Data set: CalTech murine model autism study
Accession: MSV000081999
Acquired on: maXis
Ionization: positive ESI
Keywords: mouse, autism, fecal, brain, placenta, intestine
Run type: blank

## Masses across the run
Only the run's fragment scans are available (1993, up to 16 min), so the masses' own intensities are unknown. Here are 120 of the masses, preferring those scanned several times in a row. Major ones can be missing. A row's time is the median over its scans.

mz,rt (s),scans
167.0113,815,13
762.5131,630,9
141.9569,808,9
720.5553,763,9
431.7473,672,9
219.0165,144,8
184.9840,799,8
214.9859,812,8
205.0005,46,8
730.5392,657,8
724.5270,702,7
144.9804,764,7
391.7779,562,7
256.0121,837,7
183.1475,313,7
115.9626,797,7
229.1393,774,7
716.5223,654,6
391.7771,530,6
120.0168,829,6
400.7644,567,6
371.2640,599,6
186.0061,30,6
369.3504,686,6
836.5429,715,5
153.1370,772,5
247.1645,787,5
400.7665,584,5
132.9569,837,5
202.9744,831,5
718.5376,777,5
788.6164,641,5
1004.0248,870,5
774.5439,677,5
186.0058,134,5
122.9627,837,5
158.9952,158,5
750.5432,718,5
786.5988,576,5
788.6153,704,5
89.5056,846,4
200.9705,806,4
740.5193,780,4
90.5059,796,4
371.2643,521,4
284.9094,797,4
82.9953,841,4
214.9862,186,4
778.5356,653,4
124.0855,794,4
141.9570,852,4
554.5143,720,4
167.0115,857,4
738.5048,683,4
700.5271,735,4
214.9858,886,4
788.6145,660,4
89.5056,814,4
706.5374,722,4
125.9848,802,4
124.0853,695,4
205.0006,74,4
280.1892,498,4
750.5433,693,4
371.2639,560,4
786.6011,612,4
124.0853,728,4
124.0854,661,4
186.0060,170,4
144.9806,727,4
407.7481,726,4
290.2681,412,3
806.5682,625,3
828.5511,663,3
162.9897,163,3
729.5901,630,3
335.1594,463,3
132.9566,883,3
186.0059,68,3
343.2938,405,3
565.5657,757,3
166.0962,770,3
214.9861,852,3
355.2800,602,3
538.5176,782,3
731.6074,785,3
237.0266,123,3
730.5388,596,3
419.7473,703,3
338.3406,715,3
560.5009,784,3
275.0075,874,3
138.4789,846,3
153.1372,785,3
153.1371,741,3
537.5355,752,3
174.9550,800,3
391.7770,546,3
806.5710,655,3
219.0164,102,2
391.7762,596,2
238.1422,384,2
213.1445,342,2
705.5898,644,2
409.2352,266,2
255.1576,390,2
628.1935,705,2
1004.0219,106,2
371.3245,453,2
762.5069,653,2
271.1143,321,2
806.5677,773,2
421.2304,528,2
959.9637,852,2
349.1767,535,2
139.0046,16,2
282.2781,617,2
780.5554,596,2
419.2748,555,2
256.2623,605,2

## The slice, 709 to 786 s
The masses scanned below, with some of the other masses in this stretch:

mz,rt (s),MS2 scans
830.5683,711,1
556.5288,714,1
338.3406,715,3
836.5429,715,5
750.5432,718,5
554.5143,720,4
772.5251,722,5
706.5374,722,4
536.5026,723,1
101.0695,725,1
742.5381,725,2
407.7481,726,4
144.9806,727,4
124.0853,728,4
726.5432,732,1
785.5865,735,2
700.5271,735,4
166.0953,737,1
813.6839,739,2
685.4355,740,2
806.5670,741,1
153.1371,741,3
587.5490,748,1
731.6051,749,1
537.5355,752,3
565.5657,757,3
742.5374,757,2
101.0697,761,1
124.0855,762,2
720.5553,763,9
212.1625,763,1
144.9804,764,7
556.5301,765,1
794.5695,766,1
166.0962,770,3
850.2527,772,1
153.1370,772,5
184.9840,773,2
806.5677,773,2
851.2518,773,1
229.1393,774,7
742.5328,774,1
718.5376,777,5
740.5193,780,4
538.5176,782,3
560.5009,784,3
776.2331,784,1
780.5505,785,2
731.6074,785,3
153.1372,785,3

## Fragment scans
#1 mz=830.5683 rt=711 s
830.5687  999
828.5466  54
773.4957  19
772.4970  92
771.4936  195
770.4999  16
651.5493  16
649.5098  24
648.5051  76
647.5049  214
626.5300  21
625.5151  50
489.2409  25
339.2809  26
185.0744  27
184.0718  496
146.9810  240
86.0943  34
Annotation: Composition C46H82NNaO8P+; not identified further. (p = 0.94). Class: Glycerophospholipids.
Peak formulas, by exact mass:
m/z 146.9810 C2H5NaO4P+
m/z 771.4936 C43H73NaO8P+ (loss of C3H9N)
m/z 830.5687 precursor

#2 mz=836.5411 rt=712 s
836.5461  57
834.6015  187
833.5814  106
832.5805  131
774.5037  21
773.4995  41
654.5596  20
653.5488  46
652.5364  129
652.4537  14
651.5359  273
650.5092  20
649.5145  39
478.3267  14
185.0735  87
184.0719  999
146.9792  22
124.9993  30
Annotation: C46H79NO10P+; most likely C46H78NO10P as [M+H]+. No structure assigned. (p = 0.97). Class: Glycerophospholipids.
Peak formulas, by exact mass:
m/z 184.0719 C5H15NO4P+
m/z 653.5488 C43H73O4+
m/z 836.5461 precursor

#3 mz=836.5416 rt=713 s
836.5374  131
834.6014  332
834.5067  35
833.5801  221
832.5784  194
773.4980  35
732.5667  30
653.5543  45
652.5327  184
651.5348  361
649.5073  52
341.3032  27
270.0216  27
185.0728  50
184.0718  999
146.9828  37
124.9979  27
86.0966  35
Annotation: C46H79NO10P+; most likely C46H78NO10P as [M+H]+. No structure assigned. (p = 0.93). Class: Glycerophospholipids.
Peak formulas, by exact mass:
m/z 184.0718 C5H15NO4P+
m/z 653.5543 C43H73O4+
m/z 836.5374 precursor

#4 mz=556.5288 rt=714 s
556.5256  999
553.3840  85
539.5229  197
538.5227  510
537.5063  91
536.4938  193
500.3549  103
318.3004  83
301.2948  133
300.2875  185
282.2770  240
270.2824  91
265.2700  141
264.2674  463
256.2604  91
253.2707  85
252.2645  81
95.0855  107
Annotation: Tentatively the lipid Cer 34:0;O3 (C34H69NO4, [M+H]+). (p = 0.60).
Peak formulas, by exact mass:
m/z 95.0855 C7H11+
m/z 264.2674 C18H34N+
m/z 282.2770 C18H36NO+
m/z 300.2875 C18H38NO2+
m/z 318.3004 C18H40NO3+
m/z 538.5227 C34H68NO3+ (loss of H2O)
m/z 556.5256 precursor

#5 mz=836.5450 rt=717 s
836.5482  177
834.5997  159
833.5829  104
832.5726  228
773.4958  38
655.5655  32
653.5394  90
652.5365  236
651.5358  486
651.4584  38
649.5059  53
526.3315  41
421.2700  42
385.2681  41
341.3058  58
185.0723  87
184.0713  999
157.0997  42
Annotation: PS 40:6, C46H78NO10P, [M+H]+; phosphatidylserine by its class-specific fragments. Only the total of carbons and double bonds is known.
Peak formulas, by exact mass:
m/z 157.0997 C12H13+
m/z 341.3058 C21H41O3+
m/z 385.2681 C18H42O6P+
m/z 526.3315 C28H49NO6P+
m/z 836.5482 precursor

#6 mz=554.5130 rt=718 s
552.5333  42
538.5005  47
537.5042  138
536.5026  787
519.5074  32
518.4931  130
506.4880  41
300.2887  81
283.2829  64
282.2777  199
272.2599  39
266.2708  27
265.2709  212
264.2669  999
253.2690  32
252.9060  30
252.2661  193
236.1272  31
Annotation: C34H68NO4+; most likely C34H67NO4 as [M+H]+. No structure assigned. (p = 0.94).
Peak formulas, by exact mass:
m/z 252.2661 C17H34N+
m/z 264.2669 C18H34N+
m/z 282.2777 C18H36NO+
m/z 300.2887 C18H38NO2+
m/z 506.4880 C33H64NO2+ (loss of CH4O2)
m/z 518.4931 C34H64NO2+ (loss of 2 H2O)
m/z 536.5026 C34H66NO3+ (loss of H2O)

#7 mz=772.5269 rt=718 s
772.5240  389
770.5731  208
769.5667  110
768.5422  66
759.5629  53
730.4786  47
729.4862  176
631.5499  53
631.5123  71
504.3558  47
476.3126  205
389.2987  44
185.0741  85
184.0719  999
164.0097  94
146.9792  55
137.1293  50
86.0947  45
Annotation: Composition C43H76NNaO7P+; not identified further. (p = 0.95). Class: Glycerophospholipids. This ion alone may not settle the call.
Peak formulas, by exact mass:
m/z 729.4862 C41H71NaO7P+ (loss of C2H5N)
m/z 730.4786 C40H70NNaO7P+ (loss of C3H6)
m/z 772.5240 precursor

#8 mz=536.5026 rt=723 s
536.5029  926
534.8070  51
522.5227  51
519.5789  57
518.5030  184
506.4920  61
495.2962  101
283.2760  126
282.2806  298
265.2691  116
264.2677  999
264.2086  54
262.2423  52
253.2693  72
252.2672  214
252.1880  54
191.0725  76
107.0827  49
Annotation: Elutes with scan 6, and the two masses fit one molecule, C34H67NO4, as [M+H]+ there and [M+H-H2O]+ here. From this scan alone: Fragments are those of a ceramide. Mass fits Cer 18:1;O2/16:1, C34H65NO3, as [M+H]+. Double-bond positions are not determined.
Peak formulas, by exact mass:
m/z 252.2672 C17H34N+
m/z 264.2677 C18H34N+
m/z 282.2806 C18H36NO+
m/z 506.4920 C33H64NO2+ (loss of CH2O)
m/z 536.5029 precursor

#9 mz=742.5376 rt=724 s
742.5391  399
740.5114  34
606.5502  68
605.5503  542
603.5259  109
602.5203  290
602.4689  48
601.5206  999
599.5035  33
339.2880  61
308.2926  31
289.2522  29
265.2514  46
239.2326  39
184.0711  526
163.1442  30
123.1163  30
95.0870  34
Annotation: Composition C41H77NO8P+; not identified further. (p = 0.98). Class: Glycerophospholipids.
Peak formulas, by exact mass:
m/z 265.2514 C18H33O+
m/z 339.2880 C21H39O3+
m/z 601.5206 C39H69O4+
m/z 605.5503 C39H73O4+
m/z 742.5391 precursor

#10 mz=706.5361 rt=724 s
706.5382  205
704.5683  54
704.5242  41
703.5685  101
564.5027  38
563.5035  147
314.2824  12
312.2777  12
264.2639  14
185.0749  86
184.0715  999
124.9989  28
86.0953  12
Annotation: PC 30:0, C38H76NO8P, [M+H]+; phosphatidylcholine by its class-specific fragments.
Peak formulas, by exact mass:
m/z 184.0715 C5H15NO4P+
m/z 563.5035 C36H67O4+
m/z 706.5382 precursor

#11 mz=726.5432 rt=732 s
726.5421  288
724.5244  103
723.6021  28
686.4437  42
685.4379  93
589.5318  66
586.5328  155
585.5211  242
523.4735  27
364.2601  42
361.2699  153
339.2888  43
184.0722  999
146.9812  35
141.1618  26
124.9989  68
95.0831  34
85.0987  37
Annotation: Tentative composition C41H77NO7P+. (p = 0.87). Class: Glycerophospholipids. A better scan would help confirm this.
Peak formulas, by exact mass:
m/z 124.9989 C2H6O4P+
m/z 184.0722 C5H15NO4P+
m/z 339.2888 C21H39O3+
m/z 585.5211 C39H69O3+
m/z 586.5328 C35H73NO3P+
m/z 589.5318 C35H74O4P+
m/z 726.5421 precursor

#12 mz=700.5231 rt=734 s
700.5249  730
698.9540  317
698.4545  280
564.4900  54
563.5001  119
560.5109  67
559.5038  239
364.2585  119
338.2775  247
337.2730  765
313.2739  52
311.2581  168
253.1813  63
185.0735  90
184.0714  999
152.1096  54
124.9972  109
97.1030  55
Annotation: Composition C39H75NO7P+; not identified further. (p = 0.99). Class: Glycerophospholipids.
Peak formulas, by exact mass:
m/z 184.0714 C5H15NO4P+
m/z 311.2581 C19H35O3+
m/z 313.2739 C19H37O3+
m/z 337.2730 C21H37O3+
m/z 364.2585 C18H39NO4P+
m/z 559.5038 C37H67O3+
m/z 560.5109 C33H71NO3P+
m/z 563.5001 C36H67O4+
m/z 700.5249 precursor

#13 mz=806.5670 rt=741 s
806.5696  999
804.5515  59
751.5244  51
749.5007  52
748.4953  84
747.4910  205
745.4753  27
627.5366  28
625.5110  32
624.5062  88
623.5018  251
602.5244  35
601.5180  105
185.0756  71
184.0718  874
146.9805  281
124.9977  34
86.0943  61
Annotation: C46H81NO8P+; most likely C46H80NO8P as [M+H]+. No structure assigned. (p = 0.93). Class: Glycerophospholipids.
Peak formulas, by exact mass:
m/z 184.0718 C5H15NO4P+
m/z 601.5180 C39H69O4+
m/z 747.4910 C43H72O8P+ (loss of C3H9N)
m/z 751.5244 C43H76O8P+ (loss of C3H5N)
m/z 806.5696 precursor

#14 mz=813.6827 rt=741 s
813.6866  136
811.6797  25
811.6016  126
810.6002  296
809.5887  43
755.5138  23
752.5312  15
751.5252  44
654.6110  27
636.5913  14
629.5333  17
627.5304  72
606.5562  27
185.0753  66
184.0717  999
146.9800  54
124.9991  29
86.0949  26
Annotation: C47H94N2O6P+; most likely C47H93N2O6P as [M+H]+. No structure assigned. (p = 0.94). Class: Sphingolipids.
Peak formulas, by exact mass:
m/z 184.0717 C5H15NO4P+
m/z 813.6866 precursor

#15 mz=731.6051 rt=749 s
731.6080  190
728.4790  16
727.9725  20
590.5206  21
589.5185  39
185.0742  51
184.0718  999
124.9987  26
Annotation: SM 36:1;O2, C41H83N2O6P, [M+H]+; sphingomyelin by its class-specific fragments.
Peak formulas, by exact mass:
m/z 184.0718 C5H15NO4P+
m/z 731.6080 precursor

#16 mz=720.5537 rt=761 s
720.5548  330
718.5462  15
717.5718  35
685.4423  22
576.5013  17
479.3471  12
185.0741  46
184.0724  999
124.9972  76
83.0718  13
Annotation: PC 31:0, C39H78NO8P, [M+H]+; phosphatidylcholine by its class-specific fragments.
Peak formulas, by exact mass:
m/z 184.0724 C5H15NO4P+
m/z 720.5548 precursor

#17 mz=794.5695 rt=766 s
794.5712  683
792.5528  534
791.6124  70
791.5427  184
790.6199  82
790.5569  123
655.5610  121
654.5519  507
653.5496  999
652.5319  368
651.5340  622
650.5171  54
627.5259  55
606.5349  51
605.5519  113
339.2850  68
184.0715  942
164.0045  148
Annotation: Composition C45H81NO8P+; not identified further. (p = 0.98). Class: Glycerophospholipids.
Peak formulas, by exact mass:
m/z 184.0715 C5H15NO4P+
m/z 652.5319 C42H70NO4+
m/z 653.5496 C43H73O4+
m/z 654.5519 C39H77NO4P+
m/z 794.5712 precursor

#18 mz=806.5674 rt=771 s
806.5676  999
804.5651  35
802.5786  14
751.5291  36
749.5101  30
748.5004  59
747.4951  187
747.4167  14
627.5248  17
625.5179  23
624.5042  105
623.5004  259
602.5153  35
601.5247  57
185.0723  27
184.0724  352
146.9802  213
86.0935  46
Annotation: C46H81NO8P+; most likely C46H80NO8P as [M+H]+. No structure assigned. (p = 0.91). Class: Glycerophospholipids.
Peak formulas, by exact mass:
m/z 184.0724 C5H15NO4P+
m/z 602.5153 C38H68NO4+
m/z 747.4951 C43H72O8P+ (loss of C3H9N)
m/z 749.5101 C43H74O8P+ (loss of C3H7N)
m/z 751.5291 C43H76O8P+ (loss of C3H5N)
m/z 806.5676 precursor

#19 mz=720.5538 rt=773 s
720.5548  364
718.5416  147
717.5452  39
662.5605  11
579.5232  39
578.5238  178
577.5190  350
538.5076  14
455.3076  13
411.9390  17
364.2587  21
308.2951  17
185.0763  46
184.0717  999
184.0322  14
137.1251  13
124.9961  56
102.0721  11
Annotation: PC 31:0, C39H78NO8P, [M+H]+; phosphatidylcholine by its class-specific fragments. Sum composition; the individual chains are not resolved.
Peak formulas, by exact mass:
m/z 184.0717 C5H15NO4P+
m/z 577.5190 C37H69O4+
m/z 578.5238 C33H73NO4P+
m/z 720.5548 precursor

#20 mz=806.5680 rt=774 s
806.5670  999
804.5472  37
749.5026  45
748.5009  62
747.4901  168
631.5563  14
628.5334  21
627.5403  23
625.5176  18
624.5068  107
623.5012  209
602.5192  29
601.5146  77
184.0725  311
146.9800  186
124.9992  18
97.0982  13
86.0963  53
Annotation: C46H81NO8P+; most likely C46H80NO8P as [M+H]+. No structure assigned. (p = 0.90). Class: Glycerophospholipids.
Peak formulas, by exact mass:
m/z 86.0963 C5H12N+
m/z 124.9992 C2H6O4P+
m/z 184.0725 C5H15NO4P+
m/z 747.4901 C43H72O8P+ (loss of C3H9N)
m/z 806.5670 precursor

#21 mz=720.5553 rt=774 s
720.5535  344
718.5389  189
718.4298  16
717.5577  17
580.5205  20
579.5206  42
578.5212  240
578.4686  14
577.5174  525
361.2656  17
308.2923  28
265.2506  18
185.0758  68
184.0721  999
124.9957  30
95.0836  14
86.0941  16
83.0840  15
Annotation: Lipid: PC 31:0 (C39H78NO8P, [M+H]+).
Peak formulas, by exact mass:
m/z 184.0721 C5H15NO4P+
m/z 577.5174 C37H69O4+
m/z 720.5535 precursor

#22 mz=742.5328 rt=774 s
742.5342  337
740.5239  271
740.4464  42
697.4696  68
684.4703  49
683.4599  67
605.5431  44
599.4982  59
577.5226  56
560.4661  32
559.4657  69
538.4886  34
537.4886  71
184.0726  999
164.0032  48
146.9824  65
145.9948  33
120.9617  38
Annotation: Composition C39H78NNaO8P+; not identified further. (p = 0.92). Class: Glycerophospholipids. This ion alone may not settle the call.
Peak formulas, by exact mass:
m/z 146.9824 C2H5NaO4P+
m/z 577.5226 C37H69O4+
m/z 683.4599 C36H69NaO8P+ (loss of C3H9N)
m/z 742.5342 precursor

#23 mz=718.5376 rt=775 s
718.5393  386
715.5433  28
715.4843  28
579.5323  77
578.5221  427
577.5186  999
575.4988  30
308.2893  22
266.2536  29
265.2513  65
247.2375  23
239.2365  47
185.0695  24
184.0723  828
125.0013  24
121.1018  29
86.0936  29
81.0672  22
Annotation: Composition C39H77NO8P+; not identified further. (p = 1.00). Class: Glycerophospholipids.
Peak formulas, by exact mass:
m/z 184.0723 C5H15NO4P+
m/z 239.2365 C16H31O+
m/z 265.2513 C18H33O+
m/z 577.5186 C37H69O4+
m/z 579.5323 C37H71O4+
m/z 718.5393 precursor

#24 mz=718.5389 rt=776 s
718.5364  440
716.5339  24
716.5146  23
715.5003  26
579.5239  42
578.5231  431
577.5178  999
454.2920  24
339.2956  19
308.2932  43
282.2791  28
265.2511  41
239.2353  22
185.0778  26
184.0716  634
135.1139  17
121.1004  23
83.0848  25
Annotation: Composition C39H77NO8P+; not identified further. (p = 1.00). Class: Glycerophospholipids.
Peak formulas, by exact mass:
m/z 184.0716 C5H15NO4P+
m/z 265.2511 C18H33O+
m/z 308.2932 C20H38NO+
m/z 577.5178 C37H69O4+
m/z 718.5364 precursor

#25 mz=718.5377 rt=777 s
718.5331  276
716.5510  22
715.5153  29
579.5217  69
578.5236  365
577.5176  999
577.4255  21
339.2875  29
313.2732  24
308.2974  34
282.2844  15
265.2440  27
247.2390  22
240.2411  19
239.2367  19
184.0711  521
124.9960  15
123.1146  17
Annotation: Composition C39H77NO8P+; not identified further. (p = 1.00). Class: Glycerophospholipids.
Peak formulas, by exact mass:
m/z 577.5176 C37H69O4+
m/z 718.5331 precursor

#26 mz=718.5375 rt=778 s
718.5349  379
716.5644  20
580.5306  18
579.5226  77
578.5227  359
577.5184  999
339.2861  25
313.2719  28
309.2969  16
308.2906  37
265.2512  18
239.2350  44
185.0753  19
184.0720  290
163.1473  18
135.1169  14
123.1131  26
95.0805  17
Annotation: Composition C39H77NO8P+; not identified further. (p = 1.00). Class: Glycerophospholipids.
Peak formulas, by exact mass:
m/z 184.0720 C5H15NO4P+
m/z 239.2350 C16H31O+
m/z 577.5184 C37H69O4+
m/z 718.5349 precursor

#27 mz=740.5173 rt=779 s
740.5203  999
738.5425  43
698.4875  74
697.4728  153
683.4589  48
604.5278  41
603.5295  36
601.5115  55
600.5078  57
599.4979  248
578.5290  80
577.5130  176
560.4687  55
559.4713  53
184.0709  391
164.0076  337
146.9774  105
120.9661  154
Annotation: Tentative composition C39H76NNaO8P+. (p = 0.81). Class: Glycerophospholipids.
Peak formulas, by exact mass:
m/z 164.0076 C2H8NNaO4P+
m/z 560.4687 C35H62NO4+
m/z 599.4979 C37H68NaO4+
m/z 603.5295 C37H72NaO4+
m/z 683.4589 C36H69NaO8P+ (loss of C3H7N)
m/z 697.4728 C37H71NaO8P+ (loss of C2H5N)
m/z 740.5203 precursor

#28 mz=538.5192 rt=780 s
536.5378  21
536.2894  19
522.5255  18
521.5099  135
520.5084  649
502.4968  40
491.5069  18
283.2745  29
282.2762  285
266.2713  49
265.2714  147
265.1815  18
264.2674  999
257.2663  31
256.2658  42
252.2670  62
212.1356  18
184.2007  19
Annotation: Level 3: Cer 18:1;O2/16:0 | C34H67NO3 | [M+H]+. Double-bond positions are not determined.
Peak formulas, by exact mass:
m/z 252.2670 C17H34N+
m/z 264.2674 C18H34N+
m/z 282.2762 C18H36NO+
m/z 520.5084 C34H66NO2+ (loss of H2O)

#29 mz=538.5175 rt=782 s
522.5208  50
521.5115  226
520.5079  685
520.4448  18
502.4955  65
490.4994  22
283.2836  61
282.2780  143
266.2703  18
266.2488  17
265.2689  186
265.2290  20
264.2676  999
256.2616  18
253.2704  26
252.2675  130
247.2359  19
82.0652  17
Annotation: Level 3: Cer 18:1;O2/16:0 | C34H67NO3 | [M+H]+. Double-bond positions are not determined.
Peak formulas, by exact mass:
m/z 252.2675 C17H34N+
m/z 264.2676 C18H34N+
m/z 282.2780 C18H36NO+
m/z 502.4955 C34H64NO+ (loss of 2 H2O)
m/z 520.5079 C34H66NO2+ (loss of H2O)

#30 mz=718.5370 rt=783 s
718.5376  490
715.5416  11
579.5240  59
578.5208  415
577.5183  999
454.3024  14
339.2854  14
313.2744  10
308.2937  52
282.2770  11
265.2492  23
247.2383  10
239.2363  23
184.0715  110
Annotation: Composition C39H77NO8P+; not identified further. (p = 1.00). Class: Glycerophospholipids.
Peak formulas, by exact mass:
m/z 184.0715 C5H15NO4P+
m/z 308.2937 C20H38NO+
m/z 577.5183 C37H69O4+
m/z 718.5376 precursor

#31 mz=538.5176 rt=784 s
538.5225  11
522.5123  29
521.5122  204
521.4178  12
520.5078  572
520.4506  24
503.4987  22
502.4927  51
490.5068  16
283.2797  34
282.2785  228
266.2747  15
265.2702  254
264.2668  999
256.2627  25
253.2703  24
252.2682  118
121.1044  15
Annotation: The fragments point to ceramide: Cer 18:1;O2/16:0, C34H67NO3, [M+H]+.
Peak formulas, by exact mass:
m/z 252.2682 C17H34N+
m/z 264.2668 C18H34N+
m/z 282.2785 C18H36NO+
m/z 520.5078 C34H66NO2+ (loss of H2O)
m/z 538.5225 precursor

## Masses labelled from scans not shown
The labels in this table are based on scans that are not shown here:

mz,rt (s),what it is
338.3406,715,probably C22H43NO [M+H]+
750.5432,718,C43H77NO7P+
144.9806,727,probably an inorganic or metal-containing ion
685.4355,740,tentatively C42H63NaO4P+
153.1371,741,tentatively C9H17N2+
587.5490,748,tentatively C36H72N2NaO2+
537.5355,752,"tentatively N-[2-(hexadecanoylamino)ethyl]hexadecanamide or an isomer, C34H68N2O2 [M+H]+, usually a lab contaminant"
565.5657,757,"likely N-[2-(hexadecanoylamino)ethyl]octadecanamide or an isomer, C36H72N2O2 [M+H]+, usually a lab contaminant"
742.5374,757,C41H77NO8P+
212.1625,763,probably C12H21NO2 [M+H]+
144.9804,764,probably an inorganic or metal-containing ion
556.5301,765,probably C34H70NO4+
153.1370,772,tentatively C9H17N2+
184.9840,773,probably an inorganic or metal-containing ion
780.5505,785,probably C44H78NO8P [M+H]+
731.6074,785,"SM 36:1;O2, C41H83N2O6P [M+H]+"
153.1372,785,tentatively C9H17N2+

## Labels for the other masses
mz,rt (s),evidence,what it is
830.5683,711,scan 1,C46H82NNaO8P+
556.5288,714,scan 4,"tentatively Cer 34:0;O3, C34H69NO4 [M+H]+"
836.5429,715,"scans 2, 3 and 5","PS 40:6, C46H78NO10P [M+H]+"
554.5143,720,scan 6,probably C34H67NO4 [M+H]+
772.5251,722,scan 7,probably C43H76NNaO7P+
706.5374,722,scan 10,"PC 30:0, C38H76NO8P [M+H]+"
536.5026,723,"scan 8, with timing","Cer 18:1;O2/16:1, C34H65NO3 [M+H]+, though it may just be [M+H-H2O]+ of the molecule that gives 554.5143 (C34H67NO4)"
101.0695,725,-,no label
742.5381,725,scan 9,C41H77NO8P+
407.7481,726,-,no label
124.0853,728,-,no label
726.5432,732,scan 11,tentatively C41H77NO7P+
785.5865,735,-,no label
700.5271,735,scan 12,C39H75NO7P+
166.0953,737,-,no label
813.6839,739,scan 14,probably C47H93N2O6P [M+H]+
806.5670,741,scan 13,probably C46H80NO8P [M+H]+
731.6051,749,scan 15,"SM 36:1;O2, C41H83N2O6P [M+H]+"
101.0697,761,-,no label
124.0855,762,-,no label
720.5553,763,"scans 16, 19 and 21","PC 31:0, C39H78NO8P [M+H]+"
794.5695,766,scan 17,C45H81NO8P+
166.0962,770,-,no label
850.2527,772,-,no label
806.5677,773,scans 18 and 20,probably C46H80NO8P [M+H]+
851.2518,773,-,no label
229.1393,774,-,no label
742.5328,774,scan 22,probably C39H78NNaO8P+
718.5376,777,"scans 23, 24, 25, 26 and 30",C39H77NO8P+
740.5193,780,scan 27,tentatively C39H76NNaO8P+
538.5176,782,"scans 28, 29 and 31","Cer 18:1;O2/16:0, C34H67NO3 [M+H]+"
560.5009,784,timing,probably [M+Na]+ of the molecule that gives 538.5176 (Cer 18:1;O2/16:0)
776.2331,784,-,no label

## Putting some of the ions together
- At 782 s, 2 masses probably come from one molecule, Cer 18:1;O2/16:0 (C34H67NO3): 538.5176 [M+H]+ and 560.5009 [M+Na]+.